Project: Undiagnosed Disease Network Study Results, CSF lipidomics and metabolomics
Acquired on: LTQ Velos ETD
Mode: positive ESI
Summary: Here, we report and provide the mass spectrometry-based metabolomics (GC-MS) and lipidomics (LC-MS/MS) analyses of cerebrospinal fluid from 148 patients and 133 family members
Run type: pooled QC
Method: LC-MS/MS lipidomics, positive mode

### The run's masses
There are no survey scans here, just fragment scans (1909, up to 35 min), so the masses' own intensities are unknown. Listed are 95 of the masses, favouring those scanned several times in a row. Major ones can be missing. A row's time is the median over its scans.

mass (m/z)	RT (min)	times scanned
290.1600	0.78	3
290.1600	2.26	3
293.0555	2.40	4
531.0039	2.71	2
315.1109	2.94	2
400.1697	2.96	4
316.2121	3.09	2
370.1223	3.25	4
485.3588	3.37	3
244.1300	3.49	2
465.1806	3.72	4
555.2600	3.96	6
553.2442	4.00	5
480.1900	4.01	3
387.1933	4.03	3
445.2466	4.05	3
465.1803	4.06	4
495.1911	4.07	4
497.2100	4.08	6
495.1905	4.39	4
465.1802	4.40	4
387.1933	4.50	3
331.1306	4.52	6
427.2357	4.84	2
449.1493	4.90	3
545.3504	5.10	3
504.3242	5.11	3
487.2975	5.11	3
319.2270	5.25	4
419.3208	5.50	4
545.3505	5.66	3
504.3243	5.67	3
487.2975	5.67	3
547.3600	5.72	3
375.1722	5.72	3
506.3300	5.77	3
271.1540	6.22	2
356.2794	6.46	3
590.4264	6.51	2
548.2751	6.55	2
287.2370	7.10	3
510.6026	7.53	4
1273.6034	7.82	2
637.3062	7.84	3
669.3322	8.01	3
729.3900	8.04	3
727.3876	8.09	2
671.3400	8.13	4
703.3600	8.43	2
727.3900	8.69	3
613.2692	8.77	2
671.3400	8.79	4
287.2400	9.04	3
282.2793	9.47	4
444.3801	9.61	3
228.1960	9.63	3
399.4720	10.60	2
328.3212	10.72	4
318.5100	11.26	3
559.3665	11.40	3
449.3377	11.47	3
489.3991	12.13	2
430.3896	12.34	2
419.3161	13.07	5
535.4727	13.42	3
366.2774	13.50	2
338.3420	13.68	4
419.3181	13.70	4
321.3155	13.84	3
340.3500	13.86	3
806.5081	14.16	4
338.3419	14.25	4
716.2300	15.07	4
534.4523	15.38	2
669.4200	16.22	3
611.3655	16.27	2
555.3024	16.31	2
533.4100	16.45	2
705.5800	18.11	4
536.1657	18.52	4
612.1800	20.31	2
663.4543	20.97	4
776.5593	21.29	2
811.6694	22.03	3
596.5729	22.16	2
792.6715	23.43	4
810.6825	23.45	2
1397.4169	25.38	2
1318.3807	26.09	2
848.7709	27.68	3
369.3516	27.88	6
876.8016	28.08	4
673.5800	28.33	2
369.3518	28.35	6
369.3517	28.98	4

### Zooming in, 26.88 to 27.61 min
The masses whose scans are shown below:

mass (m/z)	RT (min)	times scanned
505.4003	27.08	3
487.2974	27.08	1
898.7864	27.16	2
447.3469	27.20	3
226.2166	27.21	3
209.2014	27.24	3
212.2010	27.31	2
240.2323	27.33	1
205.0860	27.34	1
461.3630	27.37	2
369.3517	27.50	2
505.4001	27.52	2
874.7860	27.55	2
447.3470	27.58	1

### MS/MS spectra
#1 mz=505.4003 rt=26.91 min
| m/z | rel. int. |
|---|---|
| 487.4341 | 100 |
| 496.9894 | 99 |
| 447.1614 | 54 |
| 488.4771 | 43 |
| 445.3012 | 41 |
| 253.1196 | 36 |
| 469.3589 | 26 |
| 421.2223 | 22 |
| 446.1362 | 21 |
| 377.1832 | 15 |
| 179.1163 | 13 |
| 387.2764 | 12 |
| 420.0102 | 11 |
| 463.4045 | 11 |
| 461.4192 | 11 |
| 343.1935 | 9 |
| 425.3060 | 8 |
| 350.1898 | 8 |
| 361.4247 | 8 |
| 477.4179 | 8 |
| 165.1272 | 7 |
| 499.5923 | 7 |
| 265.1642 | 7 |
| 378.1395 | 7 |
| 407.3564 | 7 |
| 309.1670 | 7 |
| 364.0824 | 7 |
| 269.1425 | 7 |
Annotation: Tentative composition C30H53N2O4+. This scan alone may not settle the call.

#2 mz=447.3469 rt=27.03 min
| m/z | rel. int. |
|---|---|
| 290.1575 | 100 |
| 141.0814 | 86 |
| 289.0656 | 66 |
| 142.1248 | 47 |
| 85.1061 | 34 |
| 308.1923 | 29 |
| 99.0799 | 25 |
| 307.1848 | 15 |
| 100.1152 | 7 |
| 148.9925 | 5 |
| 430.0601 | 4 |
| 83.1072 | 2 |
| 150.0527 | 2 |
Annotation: Tentative composition C28H47O4+. Much of the strong signal is not assigned to this ion.

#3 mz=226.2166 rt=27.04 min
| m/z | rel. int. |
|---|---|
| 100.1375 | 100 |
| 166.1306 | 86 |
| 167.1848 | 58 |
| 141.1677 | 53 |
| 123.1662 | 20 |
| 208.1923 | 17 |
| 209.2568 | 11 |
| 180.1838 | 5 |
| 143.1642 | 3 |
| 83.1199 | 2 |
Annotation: Tentative composition C14H28NO+. This scan alone may not settle the call.

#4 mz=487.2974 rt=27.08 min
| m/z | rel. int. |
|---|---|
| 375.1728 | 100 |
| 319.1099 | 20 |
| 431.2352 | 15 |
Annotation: [M+H]+ of C29H43O4P; best candidate, uncertain: CC(C)(C)c1cc2c(c(C(C)(C)C)c1)OP(=O)(O)Oc1c(cc(C(C)(C)C)cc1C(C)(C)C)C2. Confidence 0.54. Likely class: Organic phosphoric acids and derivatives.
Peak assignments: m/z 431.2352 C25H36O4P+ (C4H8 lost); m/z 375.1728 C21H28O4P+; m/z 319.1099 C17H20O4P+
Possible structures for C29H43O4P [M+H]+ (probability): CC(C)(C)c1cc2c(c(C(C)(C)C)c1)OP(=O)(O)Oc1c(cc(C(C)(C)C)cc1C(C)(C)C)C2, p=54%; CC(C)(C)c1ccc2c(C(C)(C)C)c1Cc1c(C(C)(C)C)ccc(c1C(C)(C)C)OP(=O)(O)O2, p=4%; COP1(=O)Oc2c(cc(C(C)(C)C)cc2C(C)(C)C)-c2cc(C(C)(C)C)cc(C(C)(C)C)c2O1, p=4%; CC(C)(C)c1cc2c(c(C(C)(C)C)c1)Cc1c(cc(C(C)(C)C)cc1C(C)(C)C)OP(=O)(O)O2, p=4%; other, p=34%

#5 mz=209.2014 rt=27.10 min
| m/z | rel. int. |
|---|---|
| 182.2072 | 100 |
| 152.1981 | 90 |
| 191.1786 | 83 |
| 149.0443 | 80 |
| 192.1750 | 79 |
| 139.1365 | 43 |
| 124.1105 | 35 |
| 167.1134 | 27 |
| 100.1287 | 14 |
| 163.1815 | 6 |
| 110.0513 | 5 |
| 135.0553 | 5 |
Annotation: Tentative composition C13H25N2+. This scan alone may not settle the call.

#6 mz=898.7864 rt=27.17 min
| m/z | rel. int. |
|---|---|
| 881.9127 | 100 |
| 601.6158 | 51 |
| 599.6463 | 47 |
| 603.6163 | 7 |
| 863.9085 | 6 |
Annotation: Ion formula C57H104NO6+; adduct and structure open. This scan alone may not settle the call. Much of the strong signal is not assigned to this ion.

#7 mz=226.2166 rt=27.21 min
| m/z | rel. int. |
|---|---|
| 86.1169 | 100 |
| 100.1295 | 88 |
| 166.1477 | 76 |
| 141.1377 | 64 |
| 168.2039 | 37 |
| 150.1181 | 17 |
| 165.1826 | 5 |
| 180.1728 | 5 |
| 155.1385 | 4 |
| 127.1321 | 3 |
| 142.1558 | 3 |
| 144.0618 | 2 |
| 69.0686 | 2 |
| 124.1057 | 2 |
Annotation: Tentative composition C14H28NO+. This scan alone may not settle the call.

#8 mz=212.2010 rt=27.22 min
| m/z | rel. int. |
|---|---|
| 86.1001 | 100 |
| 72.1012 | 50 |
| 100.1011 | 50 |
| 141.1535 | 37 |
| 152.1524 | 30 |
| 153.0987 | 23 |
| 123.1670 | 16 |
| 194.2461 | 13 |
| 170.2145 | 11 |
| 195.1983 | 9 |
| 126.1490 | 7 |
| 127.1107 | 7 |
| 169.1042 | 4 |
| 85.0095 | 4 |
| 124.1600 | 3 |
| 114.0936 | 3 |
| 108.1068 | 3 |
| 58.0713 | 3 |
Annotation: Tentative composition C13H26NO+. This scan alone may not settle the call. Much of the strong signal is not assigned to this ion.

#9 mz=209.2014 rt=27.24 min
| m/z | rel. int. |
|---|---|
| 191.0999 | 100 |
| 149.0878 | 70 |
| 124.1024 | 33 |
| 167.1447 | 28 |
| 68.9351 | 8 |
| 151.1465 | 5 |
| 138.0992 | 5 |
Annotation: Tentative composition C13H25N2+. This scan alone may not settle the call.

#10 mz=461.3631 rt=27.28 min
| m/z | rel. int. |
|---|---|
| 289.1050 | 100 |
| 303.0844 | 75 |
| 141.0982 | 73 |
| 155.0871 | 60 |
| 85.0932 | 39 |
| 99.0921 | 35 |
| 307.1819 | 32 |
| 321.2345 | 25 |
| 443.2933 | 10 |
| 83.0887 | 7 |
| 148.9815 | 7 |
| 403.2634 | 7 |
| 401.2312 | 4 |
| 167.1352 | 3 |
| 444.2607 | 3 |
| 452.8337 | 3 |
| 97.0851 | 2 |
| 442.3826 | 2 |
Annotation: Tentative composition C29H49O4+. Another ion of the same compound would help confirm this. Much of the strong signal is not assigned to this ion.

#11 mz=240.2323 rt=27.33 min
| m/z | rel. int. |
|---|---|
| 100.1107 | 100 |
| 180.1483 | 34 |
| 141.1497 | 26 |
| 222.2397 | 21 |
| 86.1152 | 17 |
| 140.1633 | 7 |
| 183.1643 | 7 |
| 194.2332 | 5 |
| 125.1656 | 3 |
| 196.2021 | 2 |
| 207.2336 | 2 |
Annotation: Tentative composition C15H30NO+. This scan alone may not settle the call.

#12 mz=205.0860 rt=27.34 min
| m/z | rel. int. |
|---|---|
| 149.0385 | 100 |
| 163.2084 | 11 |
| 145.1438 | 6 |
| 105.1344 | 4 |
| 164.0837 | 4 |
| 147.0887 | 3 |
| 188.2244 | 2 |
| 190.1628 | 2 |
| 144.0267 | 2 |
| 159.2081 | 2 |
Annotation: Ion formula C12H13O3+; adduct and structure open.

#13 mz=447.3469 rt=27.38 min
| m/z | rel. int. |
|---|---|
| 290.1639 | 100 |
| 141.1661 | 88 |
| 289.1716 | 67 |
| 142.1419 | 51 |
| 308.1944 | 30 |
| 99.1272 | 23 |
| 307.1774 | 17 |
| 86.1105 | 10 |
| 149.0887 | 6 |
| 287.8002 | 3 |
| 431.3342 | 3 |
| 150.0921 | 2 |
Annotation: Tentative composition C28H47O4+. This scan alone may not settle the call. Much of the strong signal is not assigned to this ion.

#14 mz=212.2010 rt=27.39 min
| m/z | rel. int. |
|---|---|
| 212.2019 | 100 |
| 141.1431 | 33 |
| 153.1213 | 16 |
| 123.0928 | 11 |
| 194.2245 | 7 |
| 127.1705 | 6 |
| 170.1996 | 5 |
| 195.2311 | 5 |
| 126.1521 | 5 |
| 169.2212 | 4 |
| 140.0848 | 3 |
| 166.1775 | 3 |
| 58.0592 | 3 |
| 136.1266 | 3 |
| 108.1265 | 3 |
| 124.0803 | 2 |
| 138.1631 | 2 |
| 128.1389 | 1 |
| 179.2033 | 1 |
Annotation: Tentative composition C13H26NO+. This scan alone may not settle the call.

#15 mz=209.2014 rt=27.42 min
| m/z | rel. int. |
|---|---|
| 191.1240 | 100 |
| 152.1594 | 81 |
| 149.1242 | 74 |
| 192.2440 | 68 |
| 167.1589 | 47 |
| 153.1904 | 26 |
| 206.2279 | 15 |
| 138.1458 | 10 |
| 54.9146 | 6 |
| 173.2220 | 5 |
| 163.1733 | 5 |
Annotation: Ion formula C13H25N2+; adduct and structure open. This scan alone may not settle the call.

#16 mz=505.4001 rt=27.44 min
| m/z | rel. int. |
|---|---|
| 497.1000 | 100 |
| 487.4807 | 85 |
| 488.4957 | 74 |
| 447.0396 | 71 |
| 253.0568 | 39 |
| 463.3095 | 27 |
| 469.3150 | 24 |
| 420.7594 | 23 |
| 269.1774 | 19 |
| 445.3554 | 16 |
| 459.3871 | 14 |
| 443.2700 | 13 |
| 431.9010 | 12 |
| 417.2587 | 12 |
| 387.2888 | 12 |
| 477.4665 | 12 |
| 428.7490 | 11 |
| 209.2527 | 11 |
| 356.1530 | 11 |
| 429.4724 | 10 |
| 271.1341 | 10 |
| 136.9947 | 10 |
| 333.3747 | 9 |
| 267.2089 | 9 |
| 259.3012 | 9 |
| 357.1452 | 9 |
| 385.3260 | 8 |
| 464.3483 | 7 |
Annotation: Tentative composition C30H53N2O4+. This scan alone may not settle the call.

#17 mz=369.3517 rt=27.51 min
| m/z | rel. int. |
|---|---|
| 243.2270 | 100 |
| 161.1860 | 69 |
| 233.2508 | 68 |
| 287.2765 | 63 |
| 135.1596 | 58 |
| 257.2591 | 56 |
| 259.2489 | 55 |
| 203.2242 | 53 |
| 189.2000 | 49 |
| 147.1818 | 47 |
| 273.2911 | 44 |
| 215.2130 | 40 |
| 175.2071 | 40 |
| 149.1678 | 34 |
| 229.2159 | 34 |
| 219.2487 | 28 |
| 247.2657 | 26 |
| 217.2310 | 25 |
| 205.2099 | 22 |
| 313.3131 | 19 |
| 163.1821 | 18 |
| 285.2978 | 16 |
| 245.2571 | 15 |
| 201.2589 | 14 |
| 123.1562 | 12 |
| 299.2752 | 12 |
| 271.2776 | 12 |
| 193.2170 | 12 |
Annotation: Ion formula C27H45+; adduct and structure open. This scan alone may not settle the call. Much of the strong signal is not assigned to this ion.

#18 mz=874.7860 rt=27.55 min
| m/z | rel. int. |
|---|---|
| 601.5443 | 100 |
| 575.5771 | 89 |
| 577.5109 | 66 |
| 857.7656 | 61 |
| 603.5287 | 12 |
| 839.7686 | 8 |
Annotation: Tentative composition C55H104NO6+. Confidence 0.85.
Peak assignments: m/z 601.5443 C39H71NO3+•; m/z 575.5771 C39H75O2+

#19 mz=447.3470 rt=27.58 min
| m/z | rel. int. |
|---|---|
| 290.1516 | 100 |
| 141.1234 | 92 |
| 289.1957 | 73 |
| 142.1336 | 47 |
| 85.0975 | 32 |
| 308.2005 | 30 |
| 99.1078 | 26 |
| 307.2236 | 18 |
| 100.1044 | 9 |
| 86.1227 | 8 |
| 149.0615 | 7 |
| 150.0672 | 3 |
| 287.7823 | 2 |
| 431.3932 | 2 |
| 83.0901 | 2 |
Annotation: C28H47O4+; most likely C28H46O4 as [M+H]+. No structure assigned. Much of the strong signal is not assigned to this ion.

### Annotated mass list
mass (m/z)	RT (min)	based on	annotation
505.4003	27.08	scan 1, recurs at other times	tentatively C30H53N2O4+ (perhaps background, or a peak's tail)
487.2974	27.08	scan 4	tentatively CC(C)(C)c1cc2c(c(C(C)(C)C)c1)OP(=O)(O)Oc1c(cc(C(C)(C)C)cc1C(C)(C)C)C2, C29H43O4P [M+H]+, usually a lab contaminant
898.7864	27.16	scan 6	probably C57H104NO6+ (the spectrum may be mixed)
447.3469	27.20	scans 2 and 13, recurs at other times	tentatively C28H47O4+ (the spectrum may be mixed) (perhaps background, or a peak's tail)
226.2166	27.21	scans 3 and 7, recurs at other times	tentatively C14H28NO+ (perhaps background, or a peak's tail)
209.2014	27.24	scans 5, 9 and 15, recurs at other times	tentatively C13H25N2+ (perhaps background, or a peak's tail)
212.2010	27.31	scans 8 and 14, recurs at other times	tentatively C13H26NO+ (the spectrum may be mixed) (perhaps background, or a peak's tail)
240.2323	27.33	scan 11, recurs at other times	tentatively C15H30NO+ (perhaps background, or a peak's tail)
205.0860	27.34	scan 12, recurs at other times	probably C12H13O3+ (perhaps background, or a peak's tail)
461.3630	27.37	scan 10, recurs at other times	tentatively C29H49O4+ (the spectrum may be mixed) (perhaps background, or a peak's tail)
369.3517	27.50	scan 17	probably C27H45+ (the spectrum may be mixed)
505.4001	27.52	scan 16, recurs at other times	tentatively C30H53N2O4+ (perhaps background, or a peak's tail)
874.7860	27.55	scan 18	tentatively C55H104NO6+
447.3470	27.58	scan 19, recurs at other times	probably C28H46O4 [M+H]+ (the spectrum may be mixed) (perhaps background, or a peak's tail)